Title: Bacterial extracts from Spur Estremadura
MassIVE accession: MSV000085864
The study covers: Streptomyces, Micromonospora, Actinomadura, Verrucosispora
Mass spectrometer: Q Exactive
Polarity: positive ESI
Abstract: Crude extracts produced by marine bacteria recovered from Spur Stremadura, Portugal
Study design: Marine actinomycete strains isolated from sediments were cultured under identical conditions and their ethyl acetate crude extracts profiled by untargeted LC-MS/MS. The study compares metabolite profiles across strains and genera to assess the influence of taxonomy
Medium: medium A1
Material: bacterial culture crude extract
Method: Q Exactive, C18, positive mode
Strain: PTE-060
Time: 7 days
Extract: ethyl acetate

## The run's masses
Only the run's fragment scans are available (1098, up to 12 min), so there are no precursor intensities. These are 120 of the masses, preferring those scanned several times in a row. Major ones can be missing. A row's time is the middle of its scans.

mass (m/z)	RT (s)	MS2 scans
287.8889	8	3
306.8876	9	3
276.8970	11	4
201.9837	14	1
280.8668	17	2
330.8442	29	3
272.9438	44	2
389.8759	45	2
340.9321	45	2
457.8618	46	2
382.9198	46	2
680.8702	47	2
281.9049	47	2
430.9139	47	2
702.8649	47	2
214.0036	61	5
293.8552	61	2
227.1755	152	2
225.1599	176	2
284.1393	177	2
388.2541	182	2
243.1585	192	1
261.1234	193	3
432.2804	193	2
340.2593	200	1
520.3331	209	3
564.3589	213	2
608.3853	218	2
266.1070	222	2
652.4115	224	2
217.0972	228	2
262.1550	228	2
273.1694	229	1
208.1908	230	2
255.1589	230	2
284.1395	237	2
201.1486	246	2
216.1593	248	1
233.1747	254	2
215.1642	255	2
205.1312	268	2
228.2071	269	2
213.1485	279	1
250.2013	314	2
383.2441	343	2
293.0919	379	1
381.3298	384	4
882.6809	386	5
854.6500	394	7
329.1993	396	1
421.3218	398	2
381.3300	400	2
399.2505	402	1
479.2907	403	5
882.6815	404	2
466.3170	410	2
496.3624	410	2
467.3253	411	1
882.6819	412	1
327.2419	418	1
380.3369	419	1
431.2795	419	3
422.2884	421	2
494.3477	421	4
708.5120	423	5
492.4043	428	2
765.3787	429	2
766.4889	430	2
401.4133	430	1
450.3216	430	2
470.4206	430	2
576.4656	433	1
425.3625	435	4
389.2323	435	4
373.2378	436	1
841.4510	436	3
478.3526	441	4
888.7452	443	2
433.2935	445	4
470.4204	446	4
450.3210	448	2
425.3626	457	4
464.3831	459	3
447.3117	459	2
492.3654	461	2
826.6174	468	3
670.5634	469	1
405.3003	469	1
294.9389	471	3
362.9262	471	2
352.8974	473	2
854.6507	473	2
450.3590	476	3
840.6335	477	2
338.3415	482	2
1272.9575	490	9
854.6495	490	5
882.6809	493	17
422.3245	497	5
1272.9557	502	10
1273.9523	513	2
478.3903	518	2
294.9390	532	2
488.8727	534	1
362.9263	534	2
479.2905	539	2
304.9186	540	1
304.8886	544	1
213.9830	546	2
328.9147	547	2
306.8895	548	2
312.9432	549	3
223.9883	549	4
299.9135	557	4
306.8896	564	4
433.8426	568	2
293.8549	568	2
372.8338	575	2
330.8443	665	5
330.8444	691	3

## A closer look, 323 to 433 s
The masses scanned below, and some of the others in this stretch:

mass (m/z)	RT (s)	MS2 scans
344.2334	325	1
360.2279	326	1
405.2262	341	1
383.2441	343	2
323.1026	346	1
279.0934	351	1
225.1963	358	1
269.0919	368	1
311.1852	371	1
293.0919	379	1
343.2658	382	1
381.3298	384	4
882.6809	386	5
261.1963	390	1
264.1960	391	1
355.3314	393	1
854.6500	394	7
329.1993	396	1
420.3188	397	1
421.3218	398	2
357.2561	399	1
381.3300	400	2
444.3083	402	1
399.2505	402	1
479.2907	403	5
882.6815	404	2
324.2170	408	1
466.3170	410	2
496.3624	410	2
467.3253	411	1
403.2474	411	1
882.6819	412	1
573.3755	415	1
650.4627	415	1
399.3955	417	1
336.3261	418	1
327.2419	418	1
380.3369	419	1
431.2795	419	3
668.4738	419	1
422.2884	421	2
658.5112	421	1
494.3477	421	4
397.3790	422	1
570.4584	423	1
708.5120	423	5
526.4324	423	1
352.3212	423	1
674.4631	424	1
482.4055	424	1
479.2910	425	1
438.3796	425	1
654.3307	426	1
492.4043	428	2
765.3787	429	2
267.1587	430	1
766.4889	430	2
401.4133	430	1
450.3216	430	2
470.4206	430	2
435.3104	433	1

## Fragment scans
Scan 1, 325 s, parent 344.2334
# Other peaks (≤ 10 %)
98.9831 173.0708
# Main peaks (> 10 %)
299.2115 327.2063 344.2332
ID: Fragment formulas: 327.2063 C20H27N2O2+, 299.2115 C19H27N2O+. Ion C20H30N3O2+, likely [M+H]+ of C20H29N3O2; structure open. Confidence 0.98.

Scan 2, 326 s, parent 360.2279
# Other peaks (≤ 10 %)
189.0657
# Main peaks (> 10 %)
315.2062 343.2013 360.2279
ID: Losses from the precursor: NH3 to 343.2013, CH3NO to 315.2062. Assigned ions: 343.2013 C20H27N2O3+, 315.2062 C19H27N2O2+. Tentative composition C20H30N3O3+. Confidence 0.68.

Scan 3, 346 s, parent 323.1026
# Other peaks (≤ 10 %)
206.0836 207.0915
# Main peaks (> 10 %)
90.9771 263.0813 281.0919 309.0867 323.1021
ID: Losses from the precursor: C2H2O to 281.0919, C2H4O2 to 263.0813. Assigned product ions: 309.0867 C17H13N2O4+, 281.0919 C16H13N2O3+, 263.0813 C16H11N2O2+. [M+H]+ of C18H14N2O4; best candidate, uncertain: COC(=O)c1cc2c([nH]c3ccccc32)c(-c2ccc(CO)o2)n1. Confidence 0.63.
Structure candidates for C18H14N2O4 [M+H]+, most likely first: COC(=O)c1cc2c([nH]c3ccccc32)c(-c2ccc(CO)o2)n1 0.63; not listed 0.37

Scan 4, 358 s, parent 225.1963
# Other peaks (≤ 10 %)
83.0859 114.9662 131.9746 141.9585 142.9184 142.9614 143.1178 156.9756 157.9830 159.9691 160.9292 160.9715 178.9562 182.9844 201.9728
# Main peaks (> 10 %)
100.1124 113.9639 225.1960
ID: Assigned ions: 143.1178 C7H15N2O+, 100.1124 C6H14N+. [M+H]+ of C13H24N2O; best candidate, uncertain: Dicyclohexylurea, O=C(NC1CCCCC1)NC1CCCCC1.

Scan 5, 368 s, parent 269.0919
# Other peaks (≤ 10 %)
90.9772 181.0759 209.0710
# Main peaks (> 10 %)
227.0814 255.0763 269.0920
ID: Assigned product ions: 255.0763 C14H11N2O3+, 227.0814 C13H11N2O2+, 181.0759 C12H9N2+. Ion C15H13N2O3+, likely [M+H]+ of C15H12N2O3; structure open. Confidence 1.00. Class: Harmala alkaloids.
Structure candidates for C15H12N2O3 [M+H]+, most likely first: COC(=O)c1cc2c([nH]c3ccccc32)c(C(C)=O)n1 0.25; COC(=O)c1cc2c([nH]c3ccccc32)c(C=CO)n1 (in silico) 0.05; COC(=O)c1nc(C=O)c2[nH]c3ccccc3c2c1C 0.05; not listed 0.65

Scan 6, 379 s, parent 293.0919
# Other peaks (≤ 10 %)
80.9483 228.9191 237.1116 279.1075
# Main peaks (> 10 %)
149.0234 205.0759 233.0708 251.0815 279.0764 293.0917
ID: Assigned product ions: 279.0764 C16H11N2O3+, 251.0815 C15H11N2O2+, 233.0708 C15H9N2O+. Ion C17H13N2O3+, likely [M+H]+ of C17H12N2O3; structure open. Confidence 0.98.
Structure candidates for C17H12N2O3 [M+H]+, most likely first: methyl 1-(furan-3-yl)-9H-pyrido[3,4-b]indole-3-carboxylate, COC(=O)c1cc2c([nH]c3ccccc32)c(-c2ccoc2)n1 0.38; methyl 1-(furan-2-yl)-9H-pyrido[3,4-b]indole-3-carboxylate, COC(=O)c1cc2c([nH]c3ccccc32)c(-c2ccco2)n1 0.21; not listed 0.41

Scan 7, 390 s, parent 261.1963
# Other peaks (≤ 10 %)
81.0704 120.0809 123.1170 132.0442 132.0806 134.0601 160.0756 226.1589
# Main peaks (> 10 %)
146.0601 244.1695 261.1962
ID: Fragments: 244.1695 C16H22NO+, 160.0756 C10H10NO+, 146.0601 C9H8NO+. The ion is C16H25N2O+. Confidence 0.99.

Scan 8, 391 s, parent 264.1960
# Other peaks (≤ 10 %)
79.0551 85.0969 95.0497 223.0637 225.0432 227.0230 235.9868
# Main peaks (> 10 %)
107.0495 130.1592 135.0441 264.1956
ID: Assigned ions: 135.0441 C8H7O2+, 130.1592 C8H20N+, 107.0495 C7H7O+, 95.0497 C6H7O+, 79.0551 C6H7+. Ion C16H26NO2+, likely [M+H]+ of C16H25NO2; structure open. Confidence 0.98.
Structure candidates for C16H25NO2 [M+H]+, most likely first: 2-(octylamino)-2-phenylacetic acid, CCCCCCCCNC(C(=O)O)c1ccccc1 0.42; CCCCCC(CC)NC(C(=O)O)c1ccccc1 0.04; 2-(2-hydroxyphenyl)-N-octylacetamide, CCCCCCCCNC(=O)Cc1ccccc1O 0.04; not listed 0.50

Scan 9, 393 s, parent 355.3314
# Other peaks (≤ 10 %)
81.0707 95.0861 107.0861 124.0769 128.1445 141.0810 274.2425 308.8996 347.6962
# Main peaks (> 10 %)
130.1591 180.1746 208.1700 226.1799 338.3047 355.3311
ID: Peaks explained: 338.3047 C21H40NO2+, 226.1799 C13H24NO2+, 130.1591 C8H20N+. Tentative composition C21H43N2O2+. Confidence 0.83.

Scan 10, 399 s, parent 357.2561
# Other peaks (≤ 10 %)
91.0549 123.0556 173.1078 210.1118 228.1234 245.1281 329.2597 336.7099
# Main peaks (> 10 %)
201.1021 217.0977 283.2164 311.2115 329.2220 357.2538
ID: By mass alone: 123.0556 C6H7N2O+. No formula scored well. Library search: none.

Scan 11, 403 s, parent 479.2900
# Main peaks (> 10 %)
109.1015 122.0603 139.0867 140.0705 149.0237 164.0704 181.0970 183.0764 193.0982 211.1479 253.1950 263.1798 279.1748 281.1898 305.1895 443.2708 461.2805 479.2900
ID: Fragments: 461.2805 C29H37N2O3+, 281.1898 C20H25O+, 263.1798 C20H23+, 253.1950 C19H25+, 183.0764 C8H11N2O3+, 139.0867 C7H11N2O+. C29H38N2O4, [M+H]+: Ikarugamycin or an isomer (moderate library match). CCC1C(C)CC2C1C=CC1C3CC=CC(=O)NCCCc4[nH]c(O)c(c4O)C(=O)C=CC3CC12

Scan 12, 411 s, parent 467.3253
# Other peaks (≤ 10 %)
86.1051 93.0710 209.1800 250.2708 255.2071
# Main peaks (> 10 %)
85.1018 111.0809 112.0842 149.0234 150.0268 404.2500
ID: By mass alone: 111.0809 C7H11O+, 85.1018 C6H13+. No formula scored well. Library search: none.

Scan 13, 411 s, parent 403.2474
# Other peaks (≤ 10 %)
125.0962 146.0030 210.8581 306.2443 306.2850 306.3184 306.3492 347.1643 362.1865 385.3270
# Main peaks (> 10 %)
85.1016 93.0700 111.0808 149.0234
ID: Fragment formulas: 149.0234 C8H5O3+, 111.0808 C7H11O+, 85.1016 C6H13+. Tentative composition C24H35O5+. Confidence 0.74.

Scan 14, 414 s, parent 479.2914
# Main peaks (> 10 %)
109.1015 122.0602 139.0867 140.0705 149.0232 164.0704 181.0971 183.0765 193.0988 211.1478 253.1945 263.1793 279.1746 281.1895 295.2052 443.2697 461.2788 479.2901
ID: Fragments: 461.2788 C29H37N2O3+, 281.1895 C20H25O+, 263.1793 C20H23+, 253.1945 C19H25+, 183.0765 C8H11N2O3+, 139.0867 C7H11N2O+. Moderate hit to Ikarugamycin, CCC1C(C)CC2C1C=CC1C3CC=CC(=O)NCCCc4[nH]c(O)c(c4O)C(=O)C=CC3CC12; C29H38N2O4 as [M+H]+. The formula is firmer than the structure.

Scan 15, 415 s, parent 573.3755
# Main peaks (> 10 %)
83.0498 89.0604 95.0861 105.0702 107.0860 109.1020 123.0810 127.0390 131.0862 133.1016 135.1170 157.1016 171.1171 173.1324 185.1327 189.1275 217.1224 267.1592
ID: Peaks explained: 173.1324 C13H17+, 127.0390 C6H7O3+, 105.0702 C8H9+. The ion is C34H53O7+. Confidence 0.99.

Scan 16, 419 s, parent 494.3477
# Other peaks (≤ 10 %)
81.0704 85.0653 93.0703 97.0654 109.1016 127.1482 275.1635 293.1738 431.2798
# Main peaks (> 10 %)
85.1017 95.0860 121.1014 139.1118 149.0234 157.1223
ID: Fragment formulas: 157.1223 C9H17O2+, 149.0234 C8H5O3+, 139.1118 C9H15O+, 121.1014 C9H13+, 95.0860 C7H11+, 85.1017 C6H13+. The ion is C28H48NO6+. Confidence 0.98.

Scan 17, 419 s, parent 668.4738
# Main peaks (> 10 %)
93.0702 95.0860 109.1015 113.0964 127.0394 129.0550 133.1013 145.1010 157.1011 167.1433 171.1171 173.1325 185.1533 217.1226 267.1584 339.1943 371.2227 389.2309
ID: Tentative composition C37H66NO9+. Another ion of the same compound would help confirm this. Confidence 0.65.

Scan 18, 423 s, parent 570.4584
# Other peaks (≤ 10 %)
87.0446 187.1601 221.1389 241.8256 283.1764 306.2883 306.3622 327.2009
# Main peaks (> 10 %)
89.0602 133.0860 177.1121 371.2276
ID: Assigned ions: 371.2276 C16H35O9+, 177.1121 C8H17O4+, 133.0860 C6H13O3+, 89.0602 C4H9O2+. Ion C29H64NO9+, likely [M+NH4]+ of C29H60O9; structure open. Confidence 0.96. Class: Organooxygen compounds.
Structure candidates for C29H60O9 [M+NH4]+, most likely first: CCCCCCCCCCCC(C)OCCOCCOCCOCCOCCOCCOCCOCCO 0.26; CCCCCCCCCCCCCOCCOCCOCCOCCOCCOCCOCCOCCO 0.14; CCCCCCCCCCC(CC)OCCOCCOCCOCCOCCOCCOCCOCCO (in silico) 0.04; CCCCCCC(CCCCCC)OCCOCCOCCOCCOCCOCCOCCOCCO (in silico) 0.03; not listed 0.53

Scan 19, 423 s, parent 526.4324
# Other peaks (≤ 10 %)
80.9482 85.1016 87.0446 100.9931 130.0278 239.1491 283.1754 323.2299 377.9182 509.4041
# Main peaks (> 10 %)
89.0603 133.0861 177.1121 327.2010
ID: Peaks explained: 509.4041 C27H57O8+, 327.2010 C14H31O8+, 283.1754 C12H27O7+, 85.1016 C6H13+. Ion C27H60NO8+, likely [M+NH4]+ of C27H56O8; structure open. Confidence 0.99.
Structure candidates for C27H56O8 [M+NH4]+, most likely first: CCCCCCCCCCCCCOCCOCCOCCOCCOCCOCCOCCO 0.19; CCCCCCCCCCCC(C)OCCOCCOCCOCCOCCOCCOCCO (in silico) 0.10; not listed 0.71

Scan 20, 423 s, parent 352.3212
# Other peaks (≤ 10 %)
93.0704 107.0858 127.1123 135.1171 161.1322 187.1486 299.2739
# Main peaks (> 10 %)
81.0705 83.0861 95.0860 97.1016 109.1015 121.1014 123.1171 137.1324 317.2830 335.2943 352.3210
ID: Assigned product ions: 335.2943 C22H39O2+, 123.1171 C9H15+, 109.1015 C8H13+, 97.1016 C7H13+, 95.0860 C7H11+, 81.0705 C6H9+. The ion is C22H42NO2+. Confidence 1.00.

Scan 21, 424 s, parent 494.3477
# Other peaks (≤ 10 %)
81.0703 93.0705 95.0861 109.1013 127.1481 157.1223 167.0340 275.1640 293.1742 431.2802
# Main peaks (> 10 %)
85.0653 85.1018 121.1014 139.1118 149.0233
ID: Fragments: 149.0233 C8H5O3+, 139.1118 C9H15O+. The ion is C28H48NO6+. Confidence 0.98.

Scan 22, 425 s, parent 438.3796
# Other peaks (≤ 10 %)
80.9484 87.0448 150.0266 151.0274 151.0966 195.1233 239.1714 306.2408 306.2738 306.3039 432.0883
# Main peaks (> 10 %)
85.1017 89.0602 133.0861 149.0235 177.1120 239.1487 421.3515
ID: Fragments: 421.3515 C23H49O6+, 239.1487 C10H23O6+, 195.1233 C8H19O5+, 151.0966 C6H15O4+, 85.1017 C6H13+. Ion C23H52NO6+, likely [M+NH4]+ of C23H48O6; structure open. Confidence 0.96. Class: Organooxygen compounds.

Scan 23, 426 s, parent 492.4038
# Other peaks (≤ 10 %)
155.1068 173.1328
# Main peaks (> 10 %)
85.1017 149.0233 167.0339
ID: Assigned product ions: 167.0339 C8H7O4+, 149.0233 C8H5O3+, 85.1017 C6H13+. Ion C30H54NO4+, likely [M+NH4]+ of C30H50O4; structure open. Confidence 0.92. Class: Benzene and substituted derivatives.
Structure candidates for C30H50O4 [M+NH4]+, most likely first: Diundecyl phthalate, CCCCCCCCCCCOC(=O)c1ccccc1C(=O)OCCCCCCCCCCC 0.04; bis(9-methyldecyl) benzene-1,4-dicarboxylate, CC(C)CCCCCCCCOC(=O)c1ccc(C(=O)OCCCCCCCCC(C)C)cc1 0.03; CCCCCCCCCCCCOC(=O)c1ccc(C(=O)OCCCCCCCCCC)cc1 (in silico) 0.03; not listed 0.90

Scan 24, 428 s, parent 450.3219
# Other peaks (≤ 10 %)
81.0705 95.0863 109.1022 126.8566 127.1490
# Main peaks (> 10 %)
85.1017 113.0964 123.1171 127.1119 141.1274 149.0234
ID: The ion is C26H44NO5+. Confidence 0.99. Class: Benzene and substituted derivatives.

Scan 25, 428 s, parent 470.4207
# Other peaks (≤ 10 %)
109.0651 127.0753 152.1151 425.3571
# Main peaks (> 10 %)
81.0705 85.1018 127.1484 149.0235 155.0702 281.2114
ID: The ion is C28H56NO4+. Confidence 1.00.

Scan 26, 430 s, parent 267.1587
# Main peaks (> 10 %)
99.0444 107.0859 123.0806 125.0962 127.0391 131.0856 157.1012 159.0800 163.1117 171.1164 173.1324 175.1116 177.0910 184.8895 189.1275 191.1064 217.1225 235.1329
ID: Assigned product ions: 131.0856 C10H11+, 127.0391 C6H7O3+. The ion is C15H23O4+. Confidence 0.98.

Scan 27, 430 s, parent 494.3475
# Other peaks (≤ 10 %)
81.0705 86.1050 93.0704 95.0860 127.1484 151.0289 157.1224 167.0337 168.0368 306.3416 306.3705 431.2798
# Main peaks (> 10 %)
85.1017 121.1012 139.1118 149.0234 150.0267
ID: Assigned product ions: 431.2798 C26H39O5+, 149.0234 C8H5O3+, 139.1118 C9H15O+, 121.1012 C9H13+, 95.0860 C7H11+, 85.1017 C6H13+. The ion is C28H48NO6+. Confidence 0.98.

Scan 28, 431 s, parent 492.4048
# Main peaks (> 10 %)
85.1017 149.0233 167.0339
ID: Fragment formulas: 167.0339 C8H7O4+, 149.0233 C8H5O3+. Ion C30H54NO4+, likely [M+NH4]+ of C30H50O4; structure open. Confidence 0.93.
Structure candidates for C30H50O4 [M+NH4]+, most likely first: Diundecyl phthalate, CCCCCCCCCCCOC(=O)c1ccccc1C(=O)OCCCCCCCCCCC 0.04; bis(9-methyldecyl) benzene-1,4-dicarboxylate, CC(C)CCCCCCCCOC(=O)c1ccc(C(=O)OCCCCCCCCC(C)C)cc1 0.03; CCCCCCCCCCCCOC(=O)c1ccc(C(=O)OCCCCCCCCCC)cc1 (in silico) 0.03; not listed 0.90

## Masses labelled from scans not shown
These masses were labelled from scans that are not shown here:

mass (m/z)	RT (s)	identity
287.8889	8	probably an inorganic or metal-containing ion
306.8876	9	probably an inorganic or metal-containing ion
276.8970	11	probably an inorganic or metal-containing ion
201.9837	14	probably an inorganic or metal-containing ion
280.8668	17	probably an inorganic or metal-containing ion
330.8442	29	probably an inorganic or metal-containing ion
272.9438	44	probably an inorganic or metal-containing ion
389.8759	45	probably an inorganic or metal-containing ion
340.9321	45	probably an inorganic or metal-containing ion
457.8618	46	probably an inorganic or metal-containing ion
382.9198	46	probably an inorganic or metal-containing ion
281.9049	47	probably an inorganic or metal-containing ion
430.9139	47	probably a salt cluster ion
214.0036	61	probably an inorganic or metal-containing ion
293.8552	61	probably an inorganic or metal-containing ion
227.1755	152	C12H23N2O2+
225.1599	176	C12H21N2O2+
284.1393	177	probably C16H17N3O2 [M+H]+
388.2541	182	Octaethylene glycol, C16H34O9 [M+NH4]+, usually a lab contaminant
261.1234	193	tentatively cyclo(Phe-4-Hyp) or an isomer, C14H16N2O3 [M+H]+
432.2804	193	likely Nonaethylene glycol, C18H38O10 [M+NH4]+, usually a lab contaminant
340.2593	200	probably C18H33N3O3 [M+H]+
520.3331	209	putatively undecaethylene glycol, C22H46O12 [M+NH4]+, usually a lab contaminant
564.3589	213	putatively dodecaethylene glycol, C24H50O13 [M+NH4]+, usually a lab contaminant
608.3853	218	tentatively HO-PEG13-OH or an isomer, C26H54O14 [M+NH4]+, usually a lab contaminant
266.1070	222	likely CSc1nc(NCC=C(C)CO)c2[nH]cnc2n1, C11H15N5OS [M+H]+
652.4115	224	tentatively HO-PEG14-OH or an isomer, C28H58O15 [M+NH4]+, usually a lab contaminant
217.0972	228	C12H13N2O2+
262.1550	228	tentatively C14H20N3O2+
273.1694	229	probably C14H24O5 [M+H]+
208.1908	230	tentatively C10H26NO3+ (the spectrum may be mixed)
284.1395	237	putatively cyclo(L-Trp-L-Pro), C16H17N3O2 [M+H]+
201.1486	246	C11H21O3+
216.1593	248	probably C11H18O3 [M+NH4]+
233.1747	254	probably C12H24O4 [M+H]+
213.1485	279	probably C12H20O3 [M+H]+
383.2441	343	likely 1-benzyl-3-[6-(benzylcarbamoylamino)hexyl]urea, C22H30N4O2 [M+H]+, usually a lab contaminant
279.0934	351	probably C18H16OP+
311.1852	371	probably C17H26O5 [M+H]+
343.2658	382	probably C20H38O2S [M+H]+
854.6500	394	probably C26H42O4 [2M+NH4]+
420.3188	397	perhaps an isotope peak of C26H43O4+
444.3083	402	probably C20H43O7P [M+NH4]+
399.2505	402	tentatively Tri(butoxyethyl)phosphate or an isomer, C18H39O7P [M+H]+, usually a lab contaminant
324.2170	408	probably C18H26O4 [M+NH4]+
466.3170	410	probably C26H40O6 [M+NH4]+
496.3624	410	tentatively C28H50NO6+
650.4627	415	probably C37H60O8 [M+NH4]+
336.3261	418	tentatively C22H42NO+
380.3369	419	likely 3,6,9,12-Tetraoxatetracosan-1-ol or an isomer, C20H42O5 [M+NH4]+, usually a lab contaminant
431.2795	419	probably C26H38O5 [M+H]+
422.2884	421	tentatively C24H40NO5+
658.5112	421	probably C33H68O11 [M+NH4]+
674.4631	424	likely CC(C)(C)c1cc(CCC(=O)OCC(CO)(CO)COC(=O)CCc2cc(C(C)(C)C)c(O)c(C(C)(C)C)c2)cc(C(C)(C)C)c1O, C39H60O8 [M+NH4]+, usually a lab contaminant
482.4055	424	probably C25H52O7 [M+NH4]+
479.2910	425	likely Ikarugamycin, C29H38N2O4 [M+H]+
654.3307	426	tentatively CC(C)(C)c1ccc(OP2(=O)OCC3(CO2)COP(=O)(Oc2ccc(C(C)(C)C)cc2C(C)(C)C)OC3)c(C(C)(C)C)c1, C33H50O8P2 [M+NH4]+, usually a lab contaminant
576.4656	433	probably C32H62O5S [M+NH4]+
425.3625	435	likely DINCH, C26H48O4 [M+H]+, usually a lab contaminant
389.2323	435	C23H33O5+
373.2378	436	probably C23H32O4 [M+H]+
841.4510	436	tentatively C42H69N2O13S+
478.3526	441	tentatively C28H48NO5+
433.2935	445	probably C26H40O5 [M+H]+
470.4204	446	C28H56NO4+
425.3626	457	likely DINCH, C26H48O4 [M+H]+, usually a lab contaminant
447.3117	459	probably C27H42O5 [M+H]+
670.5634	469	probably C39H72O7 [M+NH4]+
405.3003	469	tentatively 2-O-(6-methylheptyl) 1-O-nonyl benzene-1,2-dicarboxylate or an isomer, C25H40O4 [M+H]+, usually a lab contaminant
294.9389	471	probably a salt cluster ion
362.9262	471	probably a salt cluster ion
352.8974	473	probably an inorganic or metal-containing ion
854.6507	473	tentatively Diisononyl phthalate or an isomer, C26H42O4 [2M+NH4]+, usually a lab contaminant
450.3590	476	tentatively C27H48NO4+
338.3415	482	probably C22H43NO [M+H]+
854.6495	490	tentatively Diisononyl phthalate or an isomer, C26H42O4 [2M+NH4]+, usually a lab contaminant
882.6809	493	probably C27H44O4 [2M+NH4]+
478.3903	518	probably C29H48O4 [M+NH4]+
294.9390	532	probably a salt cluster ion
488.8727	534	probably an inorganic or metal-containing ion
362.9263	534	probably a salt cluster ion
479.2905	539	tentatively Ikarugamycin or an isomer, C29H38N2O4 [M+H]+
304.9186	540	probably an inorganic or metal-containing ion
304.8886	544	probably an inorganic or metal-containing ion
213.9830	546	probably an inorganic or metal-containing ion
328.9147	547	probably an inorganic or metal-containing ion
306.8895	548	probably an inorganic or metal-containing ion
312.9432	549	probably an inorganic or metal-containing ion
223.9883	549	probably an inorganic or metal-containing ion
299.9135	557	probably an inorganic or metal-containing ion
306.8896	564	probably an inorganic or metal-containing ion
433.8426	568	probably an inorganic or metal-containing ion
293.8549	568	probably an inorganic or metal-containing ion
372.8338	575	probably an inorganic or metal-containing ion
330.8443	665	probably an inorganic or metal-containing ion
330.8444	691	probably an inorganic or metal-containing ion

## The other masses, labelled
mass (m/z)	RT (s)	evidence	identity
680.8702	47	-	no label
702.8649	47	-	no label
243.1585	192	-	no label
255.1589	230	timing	probably [M+H-H2O]+ of the molecule that gives 273.1694 (C14H24O5)
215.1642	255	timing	probably [M+H-H2O]+ of the molecule that gives 233.1747 (C12H24O4)
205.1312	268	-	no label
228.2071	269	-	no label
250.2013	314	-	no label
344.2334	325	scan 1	probably C20H29N3O2 [M+H]+
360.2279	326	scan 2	tentatively C20H30N3O3+
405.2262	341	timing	probably [M+Na]+ of the molecule that gives 383.2441 (C22H30N4O2), usually a lab contaminant
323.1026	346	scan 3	tentatively COC(=O)c1cc2c([nH]c3ccccc32)c(-c2ccc(CO)o2)n1, C18H14N2O4 [M+H]+
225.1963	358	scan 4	tentatively Dicyclohexylurea, C13H24N2O [M+H]+, usually a lab contaminant
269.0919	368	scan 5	probably C15H12N2O3 [M+H]+
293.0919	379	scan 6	probably C17H12N2O3 [M+H]+
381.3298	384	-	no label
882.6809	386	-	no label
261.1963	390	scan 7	C16H25N2O+
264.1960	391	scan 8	probably C16H25NO2 [M+H]+
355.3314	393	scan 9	tentatively C21H43N2O2+
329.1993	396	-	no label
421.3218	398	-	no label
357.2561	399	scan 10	no label
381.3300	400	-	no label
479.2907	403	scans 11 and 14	tentatively Ikarugamycin or an isomer, C29H38N2O4 [M+H]+
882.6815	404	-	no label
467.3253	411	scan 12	no label
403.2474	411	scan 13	tentatively C24H35O5+
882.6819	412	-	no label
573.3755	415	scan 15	C34H53O7+
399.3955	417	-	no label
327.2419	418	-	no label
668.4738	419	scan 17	tentatively C37H66NO9+
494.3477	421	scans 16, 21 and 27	C28H48NO6+
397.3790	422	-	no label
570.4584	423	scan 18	probably C29H60O9 [M+NH4]+
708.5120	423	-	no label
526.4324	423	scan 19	probably C27H56O8 [M+NH4]+
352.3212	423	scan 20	C22H42NO2+
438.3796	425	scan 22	probably C23H48O6 [M+NH4]+
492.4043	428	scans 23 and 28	probably C30H50O4 [M+NH4]+
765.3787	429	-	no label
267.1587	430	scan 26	C15H23O4+
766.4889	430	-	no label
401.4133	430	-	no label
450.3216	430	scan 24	C26H44NO5+
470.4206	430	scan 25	C28H56NO4+
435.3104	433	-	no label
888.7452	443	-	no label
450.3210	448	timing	probably [M+NH4]+ of the molecule that gives 433.2935 (C26H40O5)
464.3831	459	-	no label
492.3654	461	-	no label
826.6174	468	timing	probably [2M+NH4]+ of the molecule that gives 405.3003 (C25H40O4), usually a lab contaminant
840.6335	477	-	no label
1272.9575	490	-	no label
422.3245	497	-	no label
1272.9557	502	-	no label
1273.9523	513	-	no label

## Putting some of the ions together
- At 229 s, 2 masses probably come from one molecule, C14H24O5: 273.1694 [M+H]+ and 255.1589 [M+H-H2O]+.
- At 254 s, 2 masses probably come from one molecule, C12H24O4: 233.1747 [M+H]+ and 215.1642 [M+H-H2O]+.
- At 343 s, 2 masses probably come from one molecule, likely 1-benzyl-3-[6-(benzylcarbamoylamino)hexyl]urea (C22H30N4O2), usually a lab contaminant: 383.2441 [M+H]+ and 405.2262 [M+Na]+.
- At 445 s, 2 masses probably come from one molecule, C26H40O5: 433.2935 [M+H]+ and 450.3210 [M+NH4]+.
- At 469 s, 2 masses probably come from one molecule, tentatively 2-O-(6-methylheptyl) 1-O-nonyl benzene-1,2-dicarboxylate or an isomer (C25H40O4), usually a lab contaminant: 405.3003 [M+H]+ and 826.6174 [2M+NH4]+.